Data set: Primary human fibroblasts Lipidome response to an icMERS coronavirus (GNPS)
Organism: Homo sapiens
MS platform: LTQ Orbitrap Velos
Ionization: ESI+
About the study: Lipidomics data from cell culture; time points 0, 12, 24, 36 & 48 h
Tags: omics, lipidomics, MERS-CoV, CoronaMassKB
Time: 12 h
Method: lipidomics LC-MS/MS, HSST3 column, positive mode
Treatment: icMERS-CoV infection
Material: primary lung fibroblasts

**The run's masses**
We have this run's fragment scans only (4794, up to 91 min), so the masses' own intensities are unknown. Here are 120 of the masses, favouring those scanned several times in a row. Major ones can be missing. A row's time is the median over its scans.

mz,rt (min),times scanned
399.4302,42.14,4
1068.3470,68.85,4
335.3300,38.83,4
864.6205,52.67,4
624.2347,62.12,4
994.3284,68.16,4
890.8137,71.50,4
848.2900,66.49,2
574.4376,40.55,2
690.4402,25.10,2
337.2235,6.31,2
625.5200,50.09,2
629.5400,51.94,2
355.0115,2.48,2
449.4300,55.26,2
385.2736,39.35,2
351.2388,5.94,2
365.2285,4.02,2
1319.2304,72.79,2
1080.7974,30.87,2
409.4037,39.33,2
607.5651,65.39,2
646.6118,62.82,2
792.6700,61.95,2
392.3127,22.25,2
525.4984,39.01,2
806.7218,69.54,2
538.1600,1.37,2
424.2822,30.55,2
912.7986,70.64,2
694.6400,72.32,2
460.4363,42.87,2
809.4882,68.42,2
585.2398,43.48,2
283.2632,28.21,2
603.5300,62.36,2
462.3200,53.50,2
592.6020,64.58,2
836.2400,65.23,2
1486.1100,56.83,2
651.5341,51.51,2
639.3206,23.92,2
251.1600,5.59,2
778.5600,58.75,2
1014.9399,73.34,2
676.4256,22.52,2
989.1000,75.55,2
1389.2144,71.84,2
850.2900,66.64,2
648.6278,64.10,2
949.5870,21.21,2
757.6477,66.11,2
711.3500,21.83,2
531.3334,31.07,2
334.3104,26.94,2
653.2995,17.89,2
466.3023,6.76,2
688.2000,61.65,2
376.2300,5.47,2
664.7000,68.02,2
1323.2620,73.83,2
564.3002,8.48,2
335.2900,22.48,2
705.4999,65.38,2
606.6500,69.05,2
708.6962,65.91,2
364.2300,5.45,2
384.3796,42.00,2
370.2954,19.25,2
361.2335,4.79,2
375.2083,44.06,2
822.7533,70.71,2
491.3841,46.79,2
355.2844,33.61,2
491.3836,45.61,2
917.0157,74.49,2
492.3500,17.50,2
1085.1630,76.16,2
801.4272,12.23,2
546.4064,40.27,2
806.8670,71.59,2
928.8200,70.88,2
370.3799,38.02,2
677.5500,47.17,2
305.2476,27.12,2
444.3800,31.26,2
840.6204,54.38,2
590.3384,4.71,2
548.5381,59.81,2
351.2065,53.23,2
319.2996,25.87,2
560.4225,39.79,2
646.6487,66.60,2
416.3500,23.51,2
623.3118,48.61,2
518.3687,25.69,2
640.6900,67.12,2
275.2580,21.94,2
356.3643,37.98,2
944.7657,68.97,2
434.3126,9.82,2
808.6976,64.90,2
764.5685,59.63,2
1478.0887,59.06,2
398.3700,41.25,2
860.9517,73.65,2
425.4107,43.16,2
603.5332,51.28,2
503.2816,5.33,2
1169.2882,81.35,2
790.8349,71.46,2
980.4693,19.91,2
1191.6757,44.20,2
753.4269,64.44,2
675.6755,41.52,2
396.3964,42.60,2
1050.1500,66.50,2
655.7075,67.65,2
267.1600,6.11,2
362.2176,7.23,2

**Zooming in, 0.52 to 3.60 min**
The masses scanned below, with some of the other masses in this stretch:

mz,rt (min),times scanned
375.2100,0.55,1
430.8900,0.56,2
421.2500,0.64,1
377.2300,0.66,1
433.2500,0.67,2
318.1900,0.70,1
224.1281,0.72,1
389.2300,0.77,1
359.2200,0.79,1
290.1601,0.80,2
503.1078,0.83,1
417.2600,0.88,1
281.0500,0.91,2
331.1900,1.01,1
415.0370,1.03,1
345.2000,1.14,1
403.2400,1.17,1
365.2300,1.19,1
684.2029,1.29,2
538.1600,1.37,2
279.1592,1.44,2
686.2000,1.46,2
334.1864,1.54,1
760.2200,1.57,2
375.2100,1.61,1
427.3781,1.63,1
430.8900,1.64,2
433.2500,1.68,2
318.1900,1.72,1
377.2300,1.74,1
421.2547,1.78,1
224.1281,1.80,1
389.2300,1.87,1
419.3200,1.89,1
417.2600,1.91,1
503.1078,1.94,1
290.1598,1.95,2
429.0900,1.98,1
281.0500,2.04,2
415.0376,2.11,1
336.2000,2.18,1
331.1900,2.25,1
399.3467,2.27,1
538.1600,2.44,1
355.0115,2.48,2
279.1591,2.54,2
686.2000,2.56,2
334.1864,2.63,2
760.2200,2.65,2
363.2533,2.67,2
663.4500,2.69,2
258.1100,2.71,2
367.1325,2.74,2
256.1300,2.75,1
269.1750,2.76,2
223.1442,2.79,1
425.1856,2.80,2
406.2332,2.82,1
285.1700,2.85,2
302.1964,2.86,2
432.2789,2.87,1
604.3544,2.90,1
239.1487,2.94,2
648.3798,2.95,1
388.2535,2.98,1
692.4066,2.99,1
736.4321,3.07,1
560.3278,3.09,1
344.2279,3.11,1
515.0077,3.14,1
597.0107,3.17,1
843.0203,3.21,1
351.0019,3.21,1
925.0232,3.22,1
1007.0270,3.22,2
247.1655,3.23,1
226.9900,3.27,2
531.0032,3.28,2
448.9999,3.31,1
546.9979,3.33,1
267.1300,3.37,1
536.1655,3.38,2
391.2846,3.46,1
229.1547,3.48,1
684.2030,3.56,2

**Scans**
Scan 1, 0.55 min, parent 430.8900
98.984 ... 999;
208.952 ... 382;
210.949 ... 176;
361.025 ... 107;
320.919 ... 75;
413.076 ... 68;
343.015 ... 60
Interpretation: Reads as inorganic or metal-containing ion. Estimated probability 0.80.

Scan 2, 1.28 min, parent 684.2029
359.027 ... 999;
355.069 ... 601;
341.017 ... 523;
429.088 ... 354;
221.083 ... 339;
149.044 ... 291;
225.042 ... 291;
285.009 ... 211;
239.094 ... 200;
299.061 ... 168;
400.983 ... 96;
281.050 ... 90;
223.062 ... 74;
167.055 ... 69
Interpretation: Reads as siloxane background ion. Estimated probability 0.95.

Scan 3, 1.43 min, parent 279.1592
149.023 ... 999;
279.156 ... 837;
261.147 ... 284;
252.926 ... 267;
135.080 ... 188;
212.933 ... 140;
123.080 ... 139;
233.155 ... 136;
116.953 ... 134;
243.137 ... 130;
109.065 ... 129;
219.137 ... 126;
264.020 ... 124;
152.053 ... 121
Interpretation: Ion C16H23O4+, likely [M+H]+ of C16H22O4; structure open. Estimated probability 0.84. Likely class: Benzene and substituted derivatives.
Peak assignments:
- m/z 279.156 C16H23O4+ precursor
- m/z 261.147 C16H21O3+ (H2O lost)
- m/z 243.137 C16H19O2+ (2 H2O lost)
- m/z 233.155 C15H21O2+ (CH2O2 lost)
- m/z 219.137 C14H19O2+ (C2H4O2 lost)
- m/z 149.023 C8H5O3+
- m/z 135.080 C9H11O+
- m/z 123.080 C8H11O+
- m/z 109.065 C7H9O+

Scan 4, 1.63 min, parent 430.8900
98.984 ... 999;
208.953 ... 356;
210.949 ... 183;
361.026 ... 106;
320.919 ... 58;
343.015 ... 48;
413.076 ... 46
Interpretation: Reads as inorganic or metal-containing ion. Estimated probability 0.80.

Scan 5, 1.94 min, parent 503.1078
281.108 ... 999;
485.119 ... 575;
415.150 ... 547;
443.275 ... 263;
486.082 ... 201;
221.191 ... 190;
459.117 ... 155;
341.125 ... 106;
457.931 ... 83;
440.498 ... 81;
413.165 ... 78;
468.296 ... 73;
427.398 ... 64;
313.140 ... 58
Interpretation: Neutral losses: NH3 to 486.082, CO2 to 459.117.

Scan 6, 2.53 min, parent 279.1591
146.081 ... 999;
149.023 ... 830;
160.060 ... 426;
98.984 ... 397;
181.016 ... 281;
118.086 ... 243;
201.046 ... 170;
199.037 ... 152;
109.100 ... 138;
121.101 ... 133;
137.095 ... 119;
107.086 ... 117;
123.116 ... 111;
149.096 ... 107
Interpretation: Best ion formula, uncertain: C16H23O4+. This scan alone may not settle the call.

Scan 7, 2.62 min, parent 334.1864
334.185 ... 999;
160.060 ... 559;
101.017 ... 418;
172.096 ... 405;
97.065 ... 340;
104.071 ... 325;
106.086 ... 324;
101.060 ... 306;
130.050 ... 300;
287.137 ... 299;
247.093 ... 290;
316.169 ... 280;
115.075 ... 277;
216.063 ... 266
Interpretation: Best ion formula, uncertain: C15H28NO7+. The call may need more than this one scan. Estimated probability 0.75.
Peak assignments:
- m/z 334.185 C15H28NO7+ precursor
- m/z 287.137 C13H21NO6+•
- m/z 216.063 C9H12O6+•
- m/z 172.096 C8H14NO3+
- m/z 160.060 C6H10NO4+
- m/z 115.075 C6H11O2+
- m/z 101.060 C5H9O2+
- m/z 97.065 C6H9O+

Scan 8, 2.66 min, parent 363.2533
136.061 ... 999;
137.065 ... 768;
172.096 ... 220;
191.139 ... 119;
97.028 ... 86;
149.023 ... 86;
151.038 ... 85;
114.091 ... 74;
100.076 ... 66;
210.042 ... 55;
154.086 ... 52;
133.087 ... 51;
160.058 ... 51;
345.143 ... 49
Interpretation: Best ion formula, uncertain: C22H35O4+. This scan alone may not settle the call.

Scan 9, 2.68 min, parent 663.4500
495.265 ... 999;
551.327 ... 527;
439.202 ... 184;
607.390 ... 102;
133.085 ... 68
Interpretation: [M+H]+ of C42H63O4P; probably Tris(2,4-di-tert-butylphenyl)phosphate, CC(C)(C)c1ccc(OP(=O)(Oc2ccc(C(C)(C)C)cc2C(C)(C)C)Oc2ccc(C(C)(C)C)cc2C(C)(C)C)c(C(C)(C)C)c1 or a near isomer. Estimated probability 0.75. Likely class: Organic phosphoric acids and derivatives.
Structure candidates for C42H63O4P [M+H]+, most likely first:
- Tris(2,4-di-tert-butylphenyl)phosphate, CC(C)(C)c1ccc(OP(=O)(Oc2ccc(C(C)(C)C)cc2C(C)(C)C)Oc2ccc(C(C)(C)C)cc2C(C)(C)C)c(C(C)(C)C)c1, p=0.40
- tris(3,5-ditert-butylphenyl) phosphate, CC(C)(C)c1cc(OP(=O)(Oc2cc(C(C)(C)C)cc(C(C)(C)C)c2)Oc2cc(C(C)(C)C)cc(C(C)(C)C)c2)cc(C(C)(C)C)c1, p=0.04
- none of these, p=0.56
Peak assignments:
- m/z 607.390 C38H56O4P+ (C4H8 lost)
- m/z 551.327 C34H48O4P+
- m/z 495.265 C30H40O4P+
- m/z 439.202 C26H32O4P+

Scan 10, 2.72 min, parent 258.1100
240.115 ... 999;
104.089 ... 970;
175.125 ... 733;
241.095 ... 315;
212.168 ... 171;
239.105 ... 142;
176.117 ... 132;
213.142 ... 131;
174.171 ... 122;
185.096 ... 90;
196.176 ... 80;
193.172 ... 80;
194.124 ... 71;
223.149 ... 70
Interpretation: Best ion formula, uncertain: C8H21NO6P+. This scan alone may not settle the call.

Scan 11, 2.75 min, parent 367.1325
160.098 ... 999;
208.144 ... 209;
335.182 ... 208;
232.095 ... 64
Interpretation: Tentatively COC(=O)C(NC(=O)Cc1ccccc1)C1NC(C(=O)O)C(C)(C)S1 (C17H22N2O5S, [M+H]+). This scan alone may not settle the call. Estimated probability 0.67.
Structure candidates for C17H22N2O5S [M+H]+, most likely first:
- COC(=O)C(NC(=O)Cc1ccccc1)C1NC(C(=O)O)C(C)(C)S1, p=0.67
- none of these, p=0.33
Peak assignments:
- m/z 232.095 C13H14NO3+
- m/z 160.098 C7H14NO3+

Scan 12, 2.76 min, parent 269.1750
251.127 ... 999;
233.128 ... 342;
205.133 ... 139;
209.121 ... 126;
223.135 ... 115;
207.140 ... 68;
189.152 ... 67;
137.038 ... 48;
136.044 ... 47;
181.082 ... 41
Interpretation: Ion formula C15H25O4+; adduct and structure open. This scan alone may not settle the call. Some main peaks are unassigned, so the spectrum may be mixed.

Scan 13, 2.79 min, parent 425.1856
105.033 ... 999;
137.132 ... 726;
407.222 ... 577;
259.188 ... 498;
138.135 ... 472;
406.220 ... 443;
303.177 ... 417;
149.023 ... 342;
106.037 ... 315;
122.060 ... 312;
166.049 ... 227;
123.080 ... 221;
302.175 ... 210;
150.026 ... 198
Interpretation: Fragments with one fitting formula: 137.132 C10H17+.

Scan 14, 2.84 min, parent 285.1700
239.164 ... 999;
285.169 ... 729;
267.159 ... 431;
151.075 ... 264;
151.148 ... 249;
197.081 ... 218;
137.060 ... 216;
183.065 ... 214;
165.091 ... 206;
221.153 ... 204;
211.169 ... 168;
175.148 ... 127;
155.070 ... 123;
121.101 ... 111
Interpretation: Ion C15H25O5+, likely [M+H]+ of C15H24O5; structure open. Estimated probability 0.95.
Structure candidates for C15H24O5 [M+H]+, most likely first:
- CCCCC(C)CCCC1=C(O)C(CC(=O)O)OC1=O, p=0.10
- none of these, p=0.90
Peak assignments:
- m/z 285.169 C15H25O5+ precursor
- m/z 267.159 C15H23O4+ (H2O lost)
- m/z 239.164 C14H23O3+ (CH2O2 lost)
- m/z 221.153 C14H21O2+ (CH2O2 + H2O lost)
- m/z 211.169 C13H23O2+ (C2H2O3 lost)
- m/z 197.081 C10H13O4+ (C5H12O lost)
- m/z 183.065 C9H11O4+
- m/z 175.148 C13H19+
- m/z 165.091 C10H13O2+
- m/z 155.070 C8H11O3+
- m/z 151.148 C11H19+
- m/z 151.075 C9H11O2+
- m/z 137.060 C8H9O2+
- m/z 121.101 C9H13+

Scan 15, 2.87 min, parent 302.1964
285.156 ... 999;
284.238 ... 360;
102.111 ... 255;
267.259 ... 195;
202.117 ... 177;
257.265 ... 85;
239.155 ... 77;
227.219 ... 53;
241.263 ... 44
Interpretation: Ion formula C15H28NO5+; adduct and structure open. This scan alone may not settle the call.

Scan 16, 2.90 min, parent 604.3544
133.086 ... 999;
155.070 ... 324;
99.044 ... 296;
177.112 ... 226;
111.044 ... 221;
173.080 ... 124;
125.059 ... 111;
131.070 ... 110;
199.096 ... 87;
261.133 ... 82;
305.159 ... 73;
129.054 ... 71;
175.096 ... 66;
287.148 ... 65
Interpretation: Ion C26H54NO14+, likely [M+NH4]+ of C26H50O14; structure open. Estimated probability 0.78.
Peak assignments:
- m/z 305.159 C14H25O7+
- m/z 287.148 C14H23O6+
- m/z 261.133 C12H21O6+
- m/z 199.096 C10H15O4+
- m/z 177.112 C8H17O4+
- m/z 175.096 C8H15O4+
- m/z 173.080 C8H13O4+
- m/z 155.070 C8H11O3+
- m/z 133.086 C6H13O3+
- m/z 131.070 C6H11O3+
- m/z 129.054 C6H9O3+
- m/z 125.059 C7H9O2+
- m/z 111.044 C6H7O2+
- m/z 99.044 C5H7O2+

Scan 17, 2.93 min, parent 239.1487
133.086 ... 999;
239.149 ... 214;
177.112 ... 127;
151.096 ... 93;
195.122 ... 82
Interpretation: [M+H]+ of C10H22O6, probably pentaethylene glycol, OCCOCCOCCOCCOCCO. Estimated probability 0.88. Likely class: Organooxygen compounds.
Structure candidates for C10H22O6 [M+H]+, most likely first:
- pentaethylene glycol, OCCOCCOCCOCCOCCO, p=0.88
- none of these, p=0.12
Peak assignments:
- m/z 239.149 C10H23O6+ precursor
- m/z 195.122 C8H19O5+ (C2H4O lost)
- m/z 177.112 C8H17O4+ (piece *CCOCCOCCOCCO)
- m/z 151.096 C6H15O4+ (piece *OCCOCCOCCO)
- m/z 133.086 C6H13O3+ (piece *CCOCCOCCO)

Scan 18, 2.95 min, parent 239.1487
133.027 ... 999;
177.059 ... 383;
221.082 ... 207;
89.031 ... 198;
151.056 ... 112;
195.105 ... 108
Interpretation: Ion formula C10H23O6+; adduct and structure open. This scan alone may not settle the call. Some main peaks are unassigned, so the spectrum may be mixed.

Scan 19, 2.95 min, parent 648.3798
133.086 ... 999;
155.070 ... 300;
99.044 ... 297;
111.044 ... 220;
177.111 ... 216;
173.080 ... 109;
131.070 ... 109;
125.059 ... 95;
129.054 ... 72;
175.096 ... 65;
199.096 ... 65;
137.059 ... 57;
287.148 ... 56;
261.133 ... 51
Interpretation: Ion C28H58NO15+, likely [M+NH4]+ of C28H54O15; structure open. Estimated probability 0.78.
Peak assignments:
- m/z 287.148 C14H23O6+
- m/z 261.133 C12H21O6+
- m/z 199.096 C10H15O4+
- m/z 177.111 C8H17O4+
- m/z 175.096 C8H15O4+
- m/z 173.080 C8H13O4+
- m/z 155.070 C8H11O3+
- m/z 137.059 C8H9O2+
- m/z 133.086 C6H13O3+
- m/z 131.070 C6H11O3+
- m/z 129.054 C6H9O3+
- m/z 125.059 C7H9O2+
- m/z 111.044 C6H7O2+
- m/z 99.044 C5H7O2+

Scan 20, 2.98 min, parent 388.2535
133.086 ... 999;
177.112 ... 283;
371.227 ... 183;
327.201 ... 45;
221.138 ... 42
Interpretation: [M+NH4]+ of C16H34O9; probably Octaethylene glycol, OCCOCCOCCOCCOCCOCCOCCOCCO or a near isomer. Estimated probability 0.88. Likely class: Organooxygen compounds.
Structure candidates for C16H34O9 [M+NH4]+, most likely first:
- Octaethylene glycol, OCCOCCOCCOCCOCCOCCOCCOCCO, p=0.46
- none of these, p=0.54
Peak assignments:
- m/z 371.227 C16H35O9+ (NH3 lost)
- m/z 327.201 C14H31O8+ (C2H7NO lost)
- m/z 177.112 C8H17O4+
- m/z 133.086 C6H13O3+

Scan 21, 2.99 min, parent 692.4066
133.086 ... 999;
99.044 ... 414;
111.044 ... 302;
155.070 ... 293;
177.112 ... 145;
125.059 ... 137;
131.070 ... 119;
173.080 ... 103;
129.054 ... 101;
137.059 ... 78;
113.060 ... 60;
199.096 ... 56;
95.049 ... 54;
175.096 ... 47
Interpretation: Best ion formula, uncertain: C30H62NO16+. Estimated probability 0.52.
Peak assignments:
- m/z 199.096 C10H15O4+
- m/z 177.112 C8H17O4+
- m/z 175.096 C8H15O4+
- m/z 173.080 C8H13O4+
- m/z 155.070 C8H11O3+
- m/z 137.059 C8H9O2+
- m/z 133.086 C6H13O3+
- m/z 131.070 C6H11O3+
- m/z 129.054 C6H9O3+
- m/z 125.059 C7H9O2+
- m/z 113.060 C6H9O2+
- m/z 111.044 C6H7O2+
- m/z 99.044 C5H7O2+
- m/z 95.049 C6H7O+

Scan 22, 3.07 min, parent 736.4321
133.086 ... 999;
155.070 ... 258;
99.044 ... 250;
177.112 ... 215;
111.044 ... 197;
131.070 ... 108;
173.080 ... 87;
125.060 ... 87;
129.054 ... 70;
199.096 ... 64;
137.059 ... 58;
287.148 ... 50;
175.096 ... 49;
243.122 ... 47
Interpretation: Best ion formula, uncertain: C32H66NO17+. Estimated probability 0.57.
Peak assignments:
- m/z 287.148 C14H23O6+
- m/z 243.122 C12H19O5+
- m/z 199.096 C10H15O4+
- m/z 177.112 C8H17O4+
- m/z 175.096 C8H15O4+
- m/z 173.080 C8H13O4+
- m/z 155.070 C8H11O3+
- m/z 137.059 C8H9O2+
- m/z 133.086 C6H13O3+
- m/z 131.070 C6H11O3+
- m/z 129.054 C6H9O3+
- m/z 125.060 C7H9O2+
- m/z 111.044 C6H7O2+
- m/z 99.044 C5H7O2+

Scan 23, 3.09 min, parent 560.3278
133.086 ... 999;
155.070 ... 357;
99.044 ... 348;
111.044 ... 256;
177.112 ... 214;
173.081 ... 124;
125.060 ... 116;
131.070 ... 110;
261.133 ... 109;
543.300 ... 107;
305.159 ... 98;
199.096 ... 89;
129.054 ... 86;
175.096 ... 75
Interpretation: Ion C24H50NO13+, likely [M+NH4]+ of C24H46O13; structure open. Estimated probability 0.81.
Peak assignments:
- m/z 543.300 C24H47O13+ (NH3 lost)
- m/z 305.159 C14H25O7+
- m/z 261.133 C12H21O6+
- m/z 199.096 C10H15O4+
- m/z 177.112 C8H17O4+
- m/z 175.096 C8H15O4+
- m/z 173.081 C8H13O4+
- m/z 155.070 C8H11O3+
- m/z 133.086 C6H13O3+
- m/z 131.070 C6H11O3+
- m/z 129.054 C6H9O3+
- m/z 125.060 C7H9O2+
- m/z 111.044 C6H7O2+
- m/z 99.044 C5H7O2+

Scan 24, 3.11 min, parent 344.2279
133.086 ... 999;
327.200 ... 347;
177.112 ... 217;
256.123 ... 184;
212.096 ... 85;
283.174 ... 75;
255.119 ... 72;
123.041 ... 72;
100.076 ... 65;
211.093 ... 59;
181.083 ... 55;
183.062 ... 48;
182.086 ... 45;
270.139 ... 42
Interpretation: Neutral losses: NH3 to 327.200.

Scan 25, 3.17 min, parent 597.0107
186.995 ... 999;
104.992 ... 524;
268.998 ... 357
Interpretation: Probably not a sample metabolite as such: salt cluster ion, C14H21O14Na8+. Estimated probability 0.94.

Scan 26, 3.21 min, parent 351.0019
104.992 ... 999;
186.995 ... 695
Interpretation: Probably not a sample metabolite as such: salt cluster ion, C8H12O8Na5+. Estimated probability 0.97.

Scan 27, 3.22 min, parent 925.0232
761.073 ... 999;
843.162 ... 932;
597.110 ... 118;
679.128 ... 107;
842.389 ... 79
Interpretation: Probably not a sample metabolite as such: salt cluster ion, C22H33O22Na12+. This scan alone may not settle the call. Estimated probability 0.84.

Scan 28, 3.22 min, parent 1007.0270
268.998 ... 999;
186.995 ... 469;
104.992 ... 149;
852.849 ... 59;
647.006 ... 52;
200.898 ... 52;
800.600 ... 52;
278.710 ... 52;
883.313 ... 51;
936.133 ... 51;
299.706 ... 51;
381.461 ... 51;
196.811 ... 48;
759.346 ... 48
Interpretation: Probably not a sample metabolite as such: salt cluster ion, C24H36O24Na13+. Estimated probability 0.54.

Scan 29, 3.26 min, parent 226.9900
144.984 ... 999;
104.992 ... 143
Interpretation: Probably not a sample metabolite as such: salt cluster ion, C4H7O5Na4+. Estimated probability 0.97.

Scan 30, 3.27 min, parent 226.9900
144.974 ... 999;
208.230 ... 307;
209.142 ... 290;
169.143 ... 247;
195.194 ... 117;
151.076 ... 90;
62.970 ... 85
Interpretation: Reads as inorganic or metal-containing ion. This scan alone may not settle the call. Estimated probability 0.77.

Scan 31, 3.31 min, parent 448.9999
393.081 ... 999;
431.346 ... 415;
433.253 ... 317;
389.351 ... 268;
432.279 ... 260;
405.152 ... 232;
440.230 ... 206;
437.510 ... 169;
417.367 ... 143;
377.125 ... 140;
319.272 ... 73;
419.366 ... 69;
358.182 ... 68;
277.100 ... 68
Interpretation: Reads as inorganic or metal-containing ion. This scan alone may not settle the call. Estimated probability 0.66.

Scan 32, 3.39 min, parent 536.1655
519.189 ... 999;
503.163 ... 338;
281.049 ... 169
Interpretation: Reads as siloxane background ion. This scan alone may not settle the call. Estimated probability 0.93.

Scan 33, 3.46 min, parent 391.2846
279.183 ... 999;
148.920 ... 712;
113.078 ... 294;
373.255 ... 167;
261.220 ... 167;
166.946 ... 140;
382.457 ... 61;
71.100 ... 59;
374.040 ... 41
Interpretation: Best ion formula, uncertain: C24H39O4+. This scan alone may not settle the call. Some main peaks are unassigned, so the spectrum may be mixed.

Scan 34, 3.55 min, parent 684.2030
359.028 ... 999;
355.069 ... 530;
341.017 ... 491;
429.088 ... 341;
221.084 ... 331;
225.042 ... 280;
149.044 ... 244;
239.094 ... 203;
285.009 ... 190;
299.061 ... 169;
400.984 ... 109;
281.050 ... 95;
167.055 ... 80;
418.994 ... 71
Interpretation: Reads as siloxane background ion. Estimated probability 0.95.

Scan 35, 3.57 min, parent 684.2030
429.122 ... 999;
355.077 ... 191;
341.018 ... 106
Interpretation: Reads as siloxane background ion. This scan alone may not settle the call. Estimated probability 0.93.

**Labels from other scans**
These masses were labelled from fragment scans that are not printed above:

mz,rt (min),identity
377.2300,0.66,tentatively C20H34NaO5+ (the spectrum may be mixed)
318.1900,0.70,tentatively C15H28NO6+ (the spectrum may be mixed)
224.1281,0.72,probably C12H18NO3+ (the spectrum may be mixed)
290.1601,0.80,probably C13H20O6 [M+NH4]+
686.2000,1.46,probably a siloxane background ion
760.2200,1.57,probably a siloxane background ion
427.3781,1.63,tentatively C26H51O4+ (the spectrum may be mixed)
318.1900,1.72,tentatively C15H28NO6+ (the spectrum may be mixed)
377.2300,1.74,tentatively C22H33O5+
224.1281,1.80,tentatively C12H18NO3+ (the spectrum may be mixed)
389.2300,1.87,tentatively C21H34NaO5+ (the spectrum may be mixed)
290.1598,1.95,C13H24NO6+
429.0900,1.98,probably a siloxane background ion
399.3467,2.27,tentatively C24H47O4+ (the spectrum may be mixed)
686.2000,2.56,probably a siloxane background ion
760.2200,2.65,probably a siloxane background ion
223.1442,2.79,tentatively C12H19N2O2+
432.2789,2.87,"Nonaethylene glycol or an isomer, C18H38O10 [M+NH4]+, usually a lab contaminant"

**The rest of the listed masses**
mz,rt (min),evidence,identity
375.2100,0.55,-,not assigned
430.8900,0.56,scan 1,probably an inorganic or metal-containing ion
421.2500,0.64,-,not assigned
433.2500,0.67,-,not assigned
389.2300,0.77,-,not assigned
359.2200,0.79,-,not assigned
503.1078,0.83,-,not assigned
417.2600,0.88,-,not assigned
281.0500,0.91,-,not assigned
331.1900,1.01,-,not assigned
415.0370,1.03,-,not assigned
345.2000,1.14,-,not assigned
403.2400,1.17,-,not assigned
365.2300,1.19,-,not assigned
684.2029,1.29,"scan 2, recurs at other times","probably a siloxane background ion (perhaps background, or a peak's tail)"
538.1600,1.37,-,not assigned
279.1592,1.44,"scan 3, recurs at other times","probably C16H22O4 [M+H]+ (perhaps background, or a peak's tail)"
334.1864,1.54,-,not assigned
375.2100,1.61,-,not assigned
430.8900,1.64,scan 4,probably an inorganic or metal-containing ion
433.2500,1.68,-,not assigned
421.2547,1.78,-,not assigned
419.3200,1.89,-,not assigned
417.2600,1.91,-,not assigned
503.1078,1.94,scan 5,not assigned
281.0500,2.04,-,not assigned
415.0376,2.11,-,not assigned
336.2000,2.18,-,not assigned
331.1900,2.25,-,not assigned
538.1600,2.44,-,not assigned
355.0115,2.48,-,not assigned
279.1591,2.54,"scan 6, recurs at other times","tentatively C16H23O4+ (perhaps background, or a peak's tail)"
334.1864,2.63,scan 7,tentatively C15H28NO7+
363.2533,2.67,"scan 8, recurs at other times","tentatively C22H35O4+ (perhaps background, or a peak's tail)"
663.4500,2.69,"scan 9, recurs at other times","likely Tris(2,4-di-tert-butylphenyl)phosphate or an isomer, C42H63O4P [M+H]+, usually a lab contaminant (perhaps background, or a peak's tail)"
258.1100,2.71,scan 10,tentatively C8H21NO6P+
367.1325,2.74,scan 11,"tentatively COC(=O)C(NC(=O)Cc1ccccc1)C1NC(C(=O)O)C(C)(C)S1, C17H22N2O5S [M+H]+"
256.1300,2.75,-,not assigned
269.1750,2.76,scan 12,probably C15H25O4+ (the spectrum may be mixed)
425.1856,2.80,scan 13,not assigned
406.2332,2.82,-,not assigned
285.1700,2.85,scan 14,probably C15H24O5 [M+H]+
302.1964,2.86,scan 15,probably C15H28NO5+
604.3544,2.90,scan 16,probably C26H50O14 [M+NH4]+
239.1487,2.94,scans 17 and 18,"likely pentaethylene glycol, C10H22O6 [M+H]+, usually a lab contaminant"
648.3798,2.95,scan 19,probably C28H54O15 [M+NH4]+
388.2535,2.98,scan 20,"likely Octaethylene glycol or an isomer, C16H34O9 [M+NH4]+, usually a lab contaminant"
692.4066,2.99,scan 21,tentatively C30H62NO16+
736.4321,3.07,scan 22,tentatively C32H66NO17+
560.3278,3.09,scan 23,probably C24H46O13 [M+NH4]+
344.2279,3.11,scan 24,not assigned
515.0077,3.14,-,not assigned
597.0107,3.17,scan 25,probably a salt cluster ion
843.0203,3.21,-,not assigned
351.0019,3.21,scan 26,probably a salt cluster ion
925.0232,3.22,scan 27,probably a salt cluster ion
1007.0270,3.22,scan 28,probably a salt cluster ion
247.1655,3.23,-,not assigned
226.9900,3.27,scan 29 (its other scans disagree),probably a salt cluster ion
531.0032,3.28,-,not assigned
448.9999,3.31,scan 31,probably an inorganic or metal-containing ion
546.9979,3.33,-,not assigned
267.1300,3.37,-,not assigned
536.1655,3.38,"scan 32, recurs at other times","probably a siloxane background ion (perhaps background, or a peak's tail)"
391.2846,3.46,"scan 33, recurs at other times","tentatively C24H39O4+ (the spectrum may be mixed) (perhaps background, or a peak's tail)"
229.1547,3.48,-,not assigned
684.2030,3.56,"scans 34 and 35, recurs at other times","probably a siloxane background ion (perhaps background, or a peak's tail)"